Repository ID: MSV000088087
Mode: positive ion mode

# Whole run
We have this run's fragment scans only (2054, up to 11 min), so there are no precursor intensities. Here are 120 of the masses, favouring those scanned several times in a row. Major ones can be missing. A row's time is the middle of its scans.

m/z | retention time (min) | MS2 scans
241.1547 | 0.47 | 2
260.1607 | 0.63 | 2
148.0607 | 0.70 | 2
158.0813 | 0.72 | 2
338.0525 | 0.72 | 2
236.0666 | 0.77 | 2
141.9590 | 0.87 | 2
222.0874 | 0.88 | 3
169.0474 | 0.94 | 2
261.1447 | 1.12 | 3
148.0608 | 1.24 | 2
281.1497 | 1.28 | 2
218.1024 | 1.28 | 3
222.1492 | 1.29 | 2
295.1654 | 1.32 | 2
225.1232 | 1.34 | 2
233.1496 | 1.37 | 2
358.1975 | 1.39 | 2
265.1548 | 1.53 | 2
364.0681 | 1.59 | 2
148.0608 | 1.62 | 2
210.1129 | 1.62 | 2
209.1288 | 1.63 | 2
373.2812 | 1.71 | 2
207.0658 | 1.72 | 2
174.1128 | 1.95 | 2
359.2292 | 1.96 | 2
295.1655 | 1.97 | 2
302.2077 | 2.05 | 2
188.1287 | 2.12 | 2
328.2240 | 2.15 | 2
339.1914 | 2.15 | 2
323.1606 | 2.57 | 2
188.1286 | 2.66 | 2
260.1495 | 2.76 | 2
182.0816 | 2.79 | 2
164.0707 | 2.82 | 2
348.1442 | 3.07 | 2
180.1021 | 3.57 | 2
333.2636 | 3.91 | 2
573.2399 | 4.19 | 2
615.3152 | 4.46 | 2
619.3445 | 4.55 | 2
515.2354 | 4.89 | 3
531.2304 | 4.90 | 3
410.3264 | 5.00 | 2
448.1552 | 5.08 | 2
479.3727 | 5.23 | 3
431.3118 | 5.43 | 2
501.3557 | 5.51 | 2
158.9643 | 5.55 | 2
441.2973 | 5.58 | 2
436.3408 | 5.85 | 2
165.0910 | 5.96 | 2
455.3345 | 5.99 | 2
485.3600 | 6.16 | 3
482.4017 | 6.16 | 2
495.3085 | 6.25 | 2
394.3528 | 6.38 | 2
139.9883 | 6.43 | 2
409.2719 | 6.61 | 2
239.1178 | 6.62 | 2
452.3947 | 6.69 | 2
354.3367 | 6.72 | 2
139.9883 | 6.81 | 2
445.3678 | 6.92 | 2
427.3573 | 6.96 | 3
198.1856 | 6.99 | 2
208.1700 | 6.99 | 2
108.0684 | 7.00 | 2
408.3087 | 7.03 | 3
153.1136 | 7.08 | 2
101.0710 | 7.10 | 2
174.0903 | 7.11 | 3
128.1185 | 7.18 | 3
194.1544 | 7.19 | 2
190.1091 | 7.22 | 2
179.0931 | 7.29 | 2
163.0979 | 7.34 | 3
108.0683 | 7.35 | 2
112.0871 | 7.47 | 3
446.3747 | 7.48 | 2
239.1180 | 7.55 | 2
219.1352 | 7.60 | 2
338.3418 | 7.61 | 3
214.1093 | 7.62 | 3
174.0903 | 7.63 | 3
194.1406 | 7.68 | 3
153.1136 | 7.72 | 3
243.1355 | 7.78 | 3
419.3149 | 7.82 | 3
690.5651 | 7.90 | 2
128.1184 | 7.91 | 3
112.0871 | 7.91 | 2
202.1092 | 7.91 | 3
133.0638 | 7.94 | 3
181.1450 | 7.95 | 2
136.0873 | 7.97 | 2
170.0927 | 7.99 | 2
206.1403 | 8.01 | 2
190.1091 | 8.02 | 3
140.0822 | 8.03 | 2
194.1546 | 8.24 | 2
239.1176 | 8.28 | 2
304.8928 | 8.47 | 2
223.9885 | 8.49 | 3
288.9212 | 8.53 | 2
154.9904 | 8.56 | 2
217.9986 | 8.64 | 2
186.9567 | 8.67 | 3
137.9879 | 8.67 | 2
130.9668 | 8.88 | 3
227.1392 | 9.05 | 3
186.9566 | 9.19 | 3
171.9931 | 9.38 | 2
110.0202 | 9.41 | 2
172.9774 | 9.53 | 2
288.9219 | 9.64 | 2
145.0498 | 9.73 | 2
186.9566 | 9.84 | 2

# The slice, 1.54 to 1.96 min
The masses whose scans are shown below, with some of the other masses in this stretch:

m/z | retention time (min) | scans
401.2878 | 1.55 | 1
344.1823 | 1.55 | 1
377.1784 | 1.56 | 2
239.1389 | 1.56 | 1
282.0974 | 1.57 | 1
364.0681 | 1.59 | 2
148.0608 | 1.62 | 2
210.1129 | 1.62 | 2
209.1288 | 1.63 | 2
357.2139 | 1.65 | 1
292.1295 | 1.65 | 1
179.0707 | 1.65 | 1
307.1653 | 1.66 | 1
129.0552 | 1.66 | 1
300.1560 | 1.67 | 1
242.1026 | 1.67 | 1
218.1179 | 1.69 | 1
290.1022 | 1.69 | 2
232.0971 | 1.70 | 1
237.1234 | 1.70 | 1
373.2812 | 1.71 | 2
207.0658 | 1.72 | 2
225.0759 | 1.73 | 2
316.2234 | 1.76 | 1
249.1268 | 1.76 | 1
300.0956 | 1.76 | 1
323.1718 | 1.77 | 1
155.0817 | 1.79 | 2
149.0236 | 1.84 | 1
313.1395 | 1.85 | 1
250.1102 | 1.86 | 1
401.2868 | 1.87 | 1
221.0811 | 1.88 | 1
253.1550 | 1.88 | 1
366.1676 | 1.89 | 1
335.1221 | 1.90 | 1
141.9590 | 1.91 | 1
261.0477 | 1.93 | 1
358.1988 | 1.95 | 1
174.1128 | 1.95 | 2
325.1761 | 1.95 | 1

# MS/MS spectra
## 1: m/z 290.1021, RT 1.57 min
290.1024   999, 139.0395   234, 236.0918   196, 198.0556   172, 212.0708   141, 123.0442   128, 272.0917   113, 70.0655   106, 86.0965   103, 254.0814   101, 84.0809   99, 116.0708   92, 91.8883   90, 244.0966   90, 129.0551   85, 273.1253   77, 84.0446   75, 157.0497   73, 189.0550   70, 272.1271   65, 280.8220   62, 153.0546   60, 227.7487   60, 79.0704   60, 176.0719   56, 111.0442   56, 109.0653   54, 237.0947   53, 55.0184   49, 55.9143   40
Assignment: Best ion formula, uncertain: C15H16NO5+.
Annotated peaks:
- 55.0184 C3H3O+
- 70.0655 C4H8N+
- 84.0446 C4H6NO+
- 84.0809 C5H10N+
- 109.0653 C7H9O+
- 111.0442 C6H7O2+
- 116.0708 C5H10NO2+
- 123.0442 C7H7O2+
- 129.0551 C6H9O3+
- 139.0395 C7H7O3+
- 153.0546 C8H9O3+
- 157.0497 C7H9O4+
- 176.0719 C10H10NO2+
- 189.0550 C11H9O3+
- 198.0556 C12H8NO2+ loss of C3H8O3
- 212.0708 C13H10NO2+ loss of C2H6O3
- 236.0918 C12H14NO4+ loss of C3H2O
- 244.0966 C14H14NO3+ loss of CH2O2
- 254.0814 C15H12NO3+ loss of 2 H2O
- 272.0917 C15H14NO4+ loss of H2O
- 290.1024 C15H16NO5+ precursor

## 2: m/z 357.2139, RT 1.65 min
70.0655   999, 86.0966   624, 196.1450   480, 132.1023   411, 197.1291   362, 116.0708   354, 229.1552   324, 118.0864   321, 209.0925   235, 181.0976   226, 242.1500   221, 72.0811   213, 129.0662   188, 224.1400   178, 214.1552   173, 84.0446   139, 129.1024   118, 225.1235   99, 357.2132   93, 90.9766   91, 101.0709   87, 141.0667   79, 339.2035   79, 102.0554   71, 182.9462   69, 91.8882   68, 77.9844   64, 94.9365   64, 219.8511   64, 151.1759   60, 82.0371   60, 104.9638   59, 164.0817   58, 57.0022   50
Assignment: Ion C16H29N4O5+, likely [M+H]+ of C16H28N4O5; structure open. Class: Carboxylic acids and derivatives.
Annotated peaks:
- 70.0655 C4H8N+
- 72.0811 C4H10N+
- 84.0446 C4H6NO+
- 86.0966 C5H12N+
- 101.0709 C4H9N2O+
- 102.0554 C4H8NO2+
- 116.0708 C5H10NO2+
- 118.0864 C5H12NO2+
- 129.0662 C5H9N2O2+
- 129.1024 C6H13N2O+
- 132.1023 C6H14NO2+
- 141.0667 C6H9N2O2+
- 164.0817 C8H10N3O+
- 181.0976 C9H13N2O2+
- 196.1450 C10H18N3O+
- 197.1291 C10H17N2O2+
- 209.0925 C10H13N2O3+
- 214.1552 C10H20N3O2+
- 224.1400 C11H18N3O2+
- 225.1235 C11H17N2O3+
- 229.1552 C11H21N2O3+
- 242.1500 C11H20N3O3+
- 339.2035 C16H27N4O4+ loss of H2O
- 357.2132 C16H29N4O5+ precursor
Possible structures for C16H28N4O5 [M+H]+ (probability):
- Gln-Leu-Pro, CC(C)CC(NC(=O)C(N)CCC(N)=O)C(=O)N1CCCC1C(=O)O (12%)
- Gln-Ile-Pro, CCC(C)C(NC(=O)C(N)CCC(N)=O)C(=O)N1CCCC1C(=O)O (8%)
- none of these (80%)

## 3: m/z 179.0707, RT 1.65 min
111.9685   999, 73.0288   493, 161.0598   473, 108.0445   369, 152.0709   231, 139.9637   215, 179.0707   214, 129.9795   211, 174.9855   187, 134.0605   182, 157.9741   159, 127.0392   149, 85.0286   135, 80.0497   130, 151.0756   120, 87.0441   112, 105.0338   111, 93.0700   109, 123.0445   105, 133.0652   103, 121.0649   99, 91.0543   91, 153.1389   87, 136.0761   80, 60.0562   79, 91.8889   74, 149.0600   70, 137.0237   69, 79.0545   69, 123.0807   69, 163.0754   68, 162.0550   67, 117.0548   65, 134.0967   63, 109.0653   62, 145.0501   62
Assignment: Best ion formula, uncertain: C10H11O3+. Much of the strong signal is not assigned to this ion.

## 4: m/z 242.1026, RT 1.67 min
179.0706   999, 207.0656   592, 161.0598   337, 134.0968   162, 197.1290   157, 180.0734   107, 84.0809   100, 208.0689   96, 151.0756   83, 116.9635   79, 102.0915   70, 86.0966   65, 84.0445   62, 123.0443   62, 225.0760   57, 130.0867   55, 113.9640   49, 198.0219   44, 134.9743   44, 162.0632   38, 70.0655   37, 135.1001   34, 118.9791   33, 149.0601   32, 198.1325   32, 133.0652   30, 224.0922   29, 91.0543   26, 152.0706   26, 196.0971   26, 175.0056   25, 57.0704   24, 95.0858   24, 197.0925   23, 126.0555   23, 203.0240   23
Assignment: Composition C11H16NO5+; not identified further.
Annotated peaks:
- 123.0443 C7H7O2+
- 151.0756 C9H11O2+ loss of C2H5NO3
- 161.0598 C10H9O2+
- 179.0706 C10H11O3+ loss of CH5NO2
- 207.0656 C11H11O4+ loss of H2O + NH3
- 225.0760 C11H13O5+ loss of NH3

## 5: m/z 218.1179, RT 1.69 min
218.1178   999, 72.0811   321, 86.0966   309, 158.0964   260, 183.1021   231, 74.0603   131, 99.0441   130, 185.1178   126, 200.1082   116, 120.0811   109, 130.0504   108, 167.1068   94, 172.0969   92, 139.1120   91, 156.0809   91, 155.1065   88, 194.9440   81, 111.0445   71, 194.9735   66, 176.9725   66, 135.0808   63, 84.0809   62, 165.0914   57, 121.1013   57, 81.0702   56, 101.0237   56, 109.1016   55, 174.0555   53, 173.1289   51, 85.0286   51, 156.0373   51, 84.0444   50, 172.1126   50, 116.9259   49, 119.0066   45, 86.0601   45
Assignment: Composition C13H16NO2+; not identified further.
Annotated peaks:
- 72.0811 C4H10N+
- 74.0603 C3H8NO+
- 81.0702 C6H9+
- 84.0444 C4H6NO+
- 84.0809 C5H10N+
- 85.0286 C4H5O2+
- 86.0601 C4H8NO+
- 86.0966 C5H12N+
- 99.0441 C5H7O2+
- 109.1016 C8H13+
- 111.0445 C6H7O2+
- 120.0811 C8H10N+ loss of C5H6O2
- 121.1013 C9H13+ loss of C4H3NO2
- 135.0808 C9H11O+ loss of C4H5NO
- 156.0809 C11H10N+ loss of C2H6O2
- 158.0964 C11H12N+ loss of C2H4O2
- 165.0914 C10H13O2+ loss of C3H3N
- 172.1126 C12H14N+ loss of CH2O2
- 174.0555 C10H8NO2+ loss of C3H8
- 200.1082 C13H14NO+ loss of H2O
- 218.1178 C13H16NO2+ precursor
Possible structures for C13H15NO2 [M+H]+ (probability):
- Securinine, O=C1C=C2C=CC3CC2(O1)C1CCCCN31 (26%)
- none of these (74%)

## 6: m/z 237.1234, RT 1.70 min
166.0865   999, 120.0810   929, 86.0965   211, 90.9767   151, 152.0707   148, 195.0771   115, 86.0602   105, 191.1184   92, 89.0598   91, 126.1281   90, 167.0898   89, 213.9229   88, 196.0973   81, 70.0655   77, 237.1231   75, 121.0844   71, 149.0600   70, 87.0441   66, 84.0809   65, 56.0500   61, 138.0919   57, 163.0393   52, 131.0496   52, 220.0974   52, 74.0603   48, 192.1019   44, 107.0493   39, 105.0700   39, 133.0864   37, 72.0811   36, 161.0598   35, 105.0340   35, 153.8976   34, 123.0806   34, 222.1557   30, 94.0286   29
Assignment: Formula C12H16N2O3, ion [M+H]+. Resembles Ala-phe (CC(N)C(=O)NC(Cc1ccccc1)C(=O)O) but not peak for peak; possibly an isomer. Belongs to Organic acids and derivatives / Carboxylic acids and derivatives.
Annotated peaks:
- 120.0810 C8H10N+
- 131.0496 C9H7O+
- 149.0600 C9H9O2+ loss of C3H8N2O
- 166.0865 C9H12NO2+ loss of C3H5NO
- 191.1184 C11H15N2O+ loss of CH2O2
- 237.1231 C12H17N2O3+ precursor

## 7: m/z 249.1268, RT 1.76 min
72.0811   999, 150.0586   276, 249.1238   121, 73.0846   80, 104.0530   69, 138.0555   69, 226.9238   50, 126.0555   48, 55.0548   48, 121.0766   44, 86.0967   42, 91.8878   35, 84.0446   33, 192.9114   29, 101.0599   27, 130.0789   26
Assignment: Ion C10H21N2O3S+, likely [M+H]+ of C10H20N2O3S; structure open. Class: Carboxylic acids and derivatives.
Annotated peaks:
- 55.0548 C4H7+
- 72.0811 C4H10N+
- 86.0967 C5H12N+
- 104.0530 C4H10NS+
- 121.0766 C7H9N2+
- 126.0555 C6H8NO2+
- 138.0555 C7H8NO2+
- 150.0586 C5H12NO2S+ loss of C5H9NO

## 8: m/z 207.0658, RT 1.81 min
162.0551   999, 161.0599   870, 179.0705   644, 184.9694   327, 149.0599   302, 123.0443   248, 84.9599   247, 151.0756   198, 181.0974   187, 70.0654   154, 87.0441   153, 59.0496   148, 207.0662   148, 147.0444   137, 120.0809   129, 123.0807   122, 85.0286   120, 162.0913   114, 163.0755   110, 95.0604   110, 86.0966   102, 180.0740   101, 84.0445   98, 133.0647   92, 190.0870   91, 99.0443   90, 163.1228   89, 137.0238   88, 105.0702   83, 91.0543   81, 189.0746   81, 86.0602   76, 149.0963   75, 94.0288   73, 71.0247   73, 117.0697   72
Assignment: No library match. No confident formula. Neutral losses: CO to 179.0705, CO2 to 163.0755, CH2O2 to 161.0599, C2H4O2 to 147.0444. Low-mass fragments fit 123.0443 C7H7O2+, 117.0697 C9H9+, 105.0702 C8H9+, 99.0443 C5H7O2+, 95.0604 C5H7N2+, 91.0543 C7H7+, 87.0441 C4H7O2+, 86.0602 C4H8NO+, 85.0286 C4H5O2+, 84.0445 C4H6NO+, 71.0247 C2H3N2O+, 70.0654 C4H8N+, 59.0496 C3H7O+.

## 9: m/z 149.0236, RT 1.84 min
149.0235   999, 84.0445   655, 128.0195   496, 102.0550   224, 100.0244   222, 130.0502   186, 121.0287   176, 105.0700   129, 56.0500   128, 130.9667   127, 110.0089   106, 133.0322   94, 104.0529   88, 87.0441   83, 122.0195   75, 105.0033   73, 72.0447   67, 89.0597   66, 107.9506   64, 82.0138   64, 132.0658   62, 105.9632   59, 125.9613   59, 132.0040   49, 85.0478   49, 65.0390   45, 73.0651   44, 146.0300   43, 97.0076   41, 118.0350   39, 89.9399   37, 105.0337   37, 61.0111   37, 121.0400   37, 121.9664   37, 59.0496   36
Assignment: Best ion formula, uncertain: C8H5O3+. This spectrum alone may not be enough to confirm it. Much of the strong signal is not assigned to this ion.

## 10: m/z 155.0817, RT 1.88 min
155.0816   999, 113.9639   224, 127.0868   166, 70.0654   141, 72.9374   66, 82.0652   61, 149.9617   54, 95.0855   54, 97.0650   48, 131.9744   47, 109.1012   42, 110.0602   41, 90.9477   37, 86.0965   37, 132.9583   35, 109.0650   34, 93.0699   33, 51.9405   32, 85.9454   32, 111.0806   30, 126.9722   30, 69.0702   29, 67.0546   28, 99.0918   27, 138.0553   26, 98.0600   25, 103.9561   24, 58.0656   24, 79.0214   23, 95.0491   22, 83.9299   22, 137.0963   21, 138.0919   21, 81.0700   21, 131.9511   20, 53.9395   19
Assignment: Composition C7H11N2O2+; not identified further.

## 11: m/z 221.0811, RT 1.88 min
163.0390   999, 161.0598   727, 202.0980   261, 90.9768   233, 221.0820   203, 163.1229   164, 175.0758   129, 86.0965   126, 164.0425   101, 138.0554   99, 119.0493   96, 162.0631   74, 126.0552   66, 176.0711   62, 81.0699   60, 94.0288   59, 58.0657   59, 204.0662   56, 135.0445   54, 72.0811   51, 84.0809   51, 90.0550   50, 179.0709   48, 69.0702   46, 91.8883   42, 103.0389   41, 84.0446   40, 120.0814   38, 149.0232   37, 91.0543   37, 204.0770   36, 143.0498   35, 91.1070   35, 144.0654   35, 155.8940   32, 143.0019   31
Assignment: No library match. No confident formula. Neutral losses: CH2O2 to 175.0758, C2H4O2 to 161.0598. Low-mass fragments fit 126.0552 C6H8NO2+, 86.0965 C5H12N+, 84.0809 C5H10N+, 81.0699 C6H9+, 72.0811 C4H10N+, 58.0657 C3H8N+.

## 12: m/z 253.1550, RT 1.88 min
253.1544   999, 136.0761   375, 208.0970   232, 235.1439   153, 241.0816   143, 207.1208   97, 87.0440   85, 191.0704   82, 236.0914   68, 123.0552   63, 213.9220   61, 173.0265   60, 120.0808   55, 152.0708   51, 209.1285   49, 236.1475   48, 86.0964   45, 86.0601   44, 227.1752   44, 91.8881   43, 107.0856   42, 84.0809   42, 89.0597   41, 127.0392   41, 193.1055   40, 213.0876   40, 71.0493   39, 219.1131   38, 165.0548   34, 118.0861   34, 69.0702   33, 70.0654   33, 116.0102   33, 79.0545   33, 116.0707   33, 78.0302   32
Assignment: Best ion formula, uncertain: C13H21N2O3+.
Annotated peaks:
- 69.0702 C5H9+
- 70.0654 C4H8N+
- 71.0493 C4H7O+
- 79.0545 C6H7+
- 84.0809 C5H10N+
- 86.0601 C4H8NO+
- 86.0964 C5H12N+
- 87.0440 C4H7O2+
- 107.0856 C8H11+
- 116.0707 C5H10NO2+
- 118.0861 C5H12NO2+
- 120.0808 C8H10N+
- 123.0552 C6H7N2O+
- 127.0392 C6H7O3+
- 136.0761 C8H10NO+
- 152.0708 C8H10NO2+
- 165.0548 C9H9O3+ loss of C4H12N2
- 208.0970 C11H14NO3+ loss of C2H7N
- 209.1285 C11H17N2O2+ loss of C2H4O
- 219.1131 C12H15N2O2+
- 235.1439 C13H19N2O2+ loss of H2O
- 253.1544 C13H21N2O3+ precursor

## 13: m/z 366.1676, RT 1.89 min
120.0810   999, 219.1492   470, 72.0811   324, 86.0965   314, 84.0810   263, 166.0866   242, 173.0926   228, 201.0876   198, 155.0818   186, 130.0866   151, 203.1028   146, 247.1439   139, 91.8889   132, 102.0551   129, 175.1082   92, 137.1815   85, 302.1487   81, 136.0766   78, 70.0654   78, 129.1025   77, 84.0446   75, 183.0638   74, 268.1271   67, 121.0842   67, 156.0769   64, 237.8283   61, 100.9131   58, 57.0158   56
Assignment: [M+H]+ of C17H23N3O6; a weak lead is Glu-Ala-Phe, CC(NC(=O)C(N)CCC(=O)O)C(=O)NC(Cc1ccccc1)C(=O)O or something close to it.
Annotated peaks:
- 70.0654 C4H8N+
- 72.0811 C4H10N+
- 84.0446 C4H6NO+
- 84.0810 C5H10N+
- 86.0965 C5H12N+
- 102.0551 C4H8NO2+
- 120.0810 C8H10N+
- 129.1025 C6H13N2O+
- 130.0866 C6H12NO2+
- 136.0766 C8H10NO+
- 155.0818 C7H11N2O2+
- 156.0769 C6H10N3O2+
- 166.0866 C9H12NO2+
- 173.0926 C7H13N2O3+
- 175.1082 C7H15N2O3+
- 201.0876 C8H13N2O4+
- 203.1028 C8H15N2O4+
- 219.1492 C13H19N2O+
- 247.1439 C14H19N2O2+
Possible structures for C17H23N3O6 [M+H]+ (probability):
- Glu-Ala-Phe, CC(NC(=O)C(N)CCC(=O)O)C(=O)NC(Cc1ccccc1)C(=O)O (42%)
- none of these (58%)

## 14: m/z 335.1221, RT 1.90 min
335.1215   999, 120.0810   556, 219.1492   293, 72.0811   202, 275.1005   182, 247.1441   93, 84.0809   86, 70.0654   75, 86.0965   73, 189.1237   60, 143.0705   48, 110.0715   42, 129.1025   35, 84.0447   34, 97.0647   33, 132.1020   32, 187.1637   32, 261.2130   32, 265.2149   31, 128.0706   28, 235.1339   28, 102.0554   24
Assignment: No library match. No confident formula. Neutral losses: C2H4O2 to 275.1005. Low-mass fragments fit 143.0705 C7H11O3+, 132.1020 C6H14NO2+, 129.1025 C6H13N2O+, 128.0706 C6H10NO2+, 120.0810 C8H10N+, 110.0715 C5H8N3+, 97.0647 C6H9O+, 86.0965 C5H12N+, 84.0809 C5H10N+, 84.0447 C4H6NO+, 72.0811 C4H10N+, 70.0654 C4H8N+.

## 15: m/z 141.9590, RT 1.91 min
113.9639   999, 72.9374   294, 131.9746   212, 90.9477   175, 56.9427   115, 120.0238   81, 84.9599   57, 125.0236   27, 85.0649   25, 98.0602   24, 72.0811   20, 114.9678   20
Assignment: Reads as inorganic or metal-containing ion.

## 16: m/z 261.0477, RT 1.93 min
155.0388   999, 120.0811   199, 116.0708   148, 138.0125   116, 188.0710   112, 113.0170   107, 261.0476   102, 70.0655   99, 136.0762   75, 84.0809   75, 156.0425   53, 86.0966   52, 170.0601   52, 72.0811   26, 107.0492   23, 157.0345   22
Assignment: Ion C8H13N4O2S2+, likely [M+H]+ of C8H12N4O2S2; structure open. Class: Azoles.
Annotated peaks:
- 70.0655 C4H8N+
- 84.0809 C5H10N+
- 86.0966 C5H12N+
- 113.0170 C4H5N2S+
- 116.0708 C5H10NO2+
- 138.0125 C5H4N3S+
- 155.0388 C5H7N4S+
- 261.0476 C8H13N4O2S2+ precursor
Possible structures for C8H12N4O2S2 [M+H]+ (probability):
- NC(N)=Nc1nc(CSCCC(=O)O)cs1 (48%)
- COC(=O)CSCc1csc(N=C(N)N)n1 (in silico) (8%)
- none of these (44%)

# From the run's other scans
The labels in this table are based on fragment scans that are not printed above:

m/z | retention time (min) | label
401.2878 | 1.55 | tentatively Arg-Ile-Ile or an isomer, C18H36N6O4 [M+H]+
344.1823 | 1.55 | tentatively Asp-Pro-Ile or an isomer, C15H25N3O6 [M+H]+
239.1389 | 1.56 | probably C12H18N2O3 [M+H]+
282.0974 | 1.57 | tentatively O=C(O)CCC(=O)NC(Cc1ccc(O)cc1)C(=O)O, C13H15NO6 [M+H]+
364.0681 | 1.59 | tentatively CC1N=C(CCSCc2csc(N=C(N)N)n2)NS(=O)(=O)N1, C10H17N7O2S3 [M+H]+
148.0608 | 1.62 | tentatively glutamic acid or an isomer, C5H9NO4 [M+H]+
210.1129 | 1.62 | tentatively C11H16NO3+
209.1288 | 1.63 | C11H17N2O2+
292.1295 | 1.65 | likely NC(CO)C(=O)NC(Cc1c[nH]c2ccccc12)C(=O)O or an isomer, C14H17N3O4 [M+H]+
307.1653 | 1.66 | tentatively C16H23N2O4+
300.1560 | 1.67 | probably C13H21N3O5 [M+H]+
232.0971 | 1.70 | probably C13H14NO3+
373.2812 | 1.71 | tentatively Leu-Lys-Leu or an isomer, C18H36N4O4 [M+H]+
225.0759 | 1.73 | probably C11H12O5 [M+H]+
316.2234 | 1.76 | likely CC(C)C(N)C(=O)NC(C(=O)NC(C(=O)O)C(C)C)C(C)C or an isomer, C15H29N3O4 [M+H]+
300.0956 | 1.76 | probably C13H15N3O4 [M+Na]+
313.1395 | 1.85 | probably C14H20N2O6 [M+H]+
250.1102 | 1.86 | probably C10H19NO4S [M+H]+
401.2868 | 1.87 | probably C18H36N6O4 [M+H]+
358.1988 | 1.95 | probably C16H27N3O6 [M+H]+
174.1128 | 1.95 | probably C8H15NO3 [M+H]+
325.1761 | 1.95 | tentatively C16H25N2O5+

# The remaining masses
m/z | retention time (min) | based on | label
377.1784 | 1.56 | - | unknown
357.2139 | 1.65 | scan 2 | probably C16H28N4O5 [M+H]+
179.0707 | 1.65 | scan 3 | tentatively C10H11O3+ (the spectrum may be mixed)
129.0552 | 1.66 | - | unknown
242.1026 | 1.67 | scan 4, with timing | probably [M+NH4]+ of the molecule that gives 225.0759 (C11H12O5)
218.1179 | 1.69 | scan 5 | C13H16NO2+
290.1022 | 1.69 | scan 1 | tentatively C15H16NO5+
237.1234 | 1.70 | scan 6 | tentatively Ala-phe or an isomer, C12H16N2O3 [M+H]+
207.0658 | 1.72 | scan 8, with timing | probably [M+H-H2O]+ of the molecule that gives 225.0759 (C11H12O5)
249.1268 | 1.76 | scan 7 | probably C10H20N2O3S [M+H]+
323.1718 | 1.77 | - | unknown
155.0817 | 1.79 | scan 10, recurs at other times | probably C7H11N2O2+ (perhaps background, or a peak's tail)
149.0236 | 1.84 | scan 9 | tentatively C8H5O3+ (the spectrum may be mixed)
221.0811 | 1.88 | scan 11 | unknown
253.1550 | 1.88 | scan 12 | tentatively C13H21N2O3+
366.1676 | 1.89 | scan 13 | tentatively Glu-Ala-Phe or an isomer, C17H23N3O6 [M+H]+
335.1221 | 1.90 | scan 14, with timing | probably [M+Na]+ of the molecule that gives 313.1395 (C14H20N2O6)
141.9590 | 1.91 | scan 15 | probably an inorganic or metal-containing ion
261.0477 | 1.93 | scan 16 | probably C8H12N4O2S2 [M+H]+

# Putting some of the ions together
- At 1.73 min, 3 masses probably come from one molecule, C11H12O5: 225.0759 [M+H]+, 242.1026 [M+NH4]+ and 207.0658 [M+H-H2O]+.
- At 1.85 min, 2 masses probably come from one molecule, C14H20N2O6: 313.1395 [M+H]+ and 335.1221 [M+Na]+.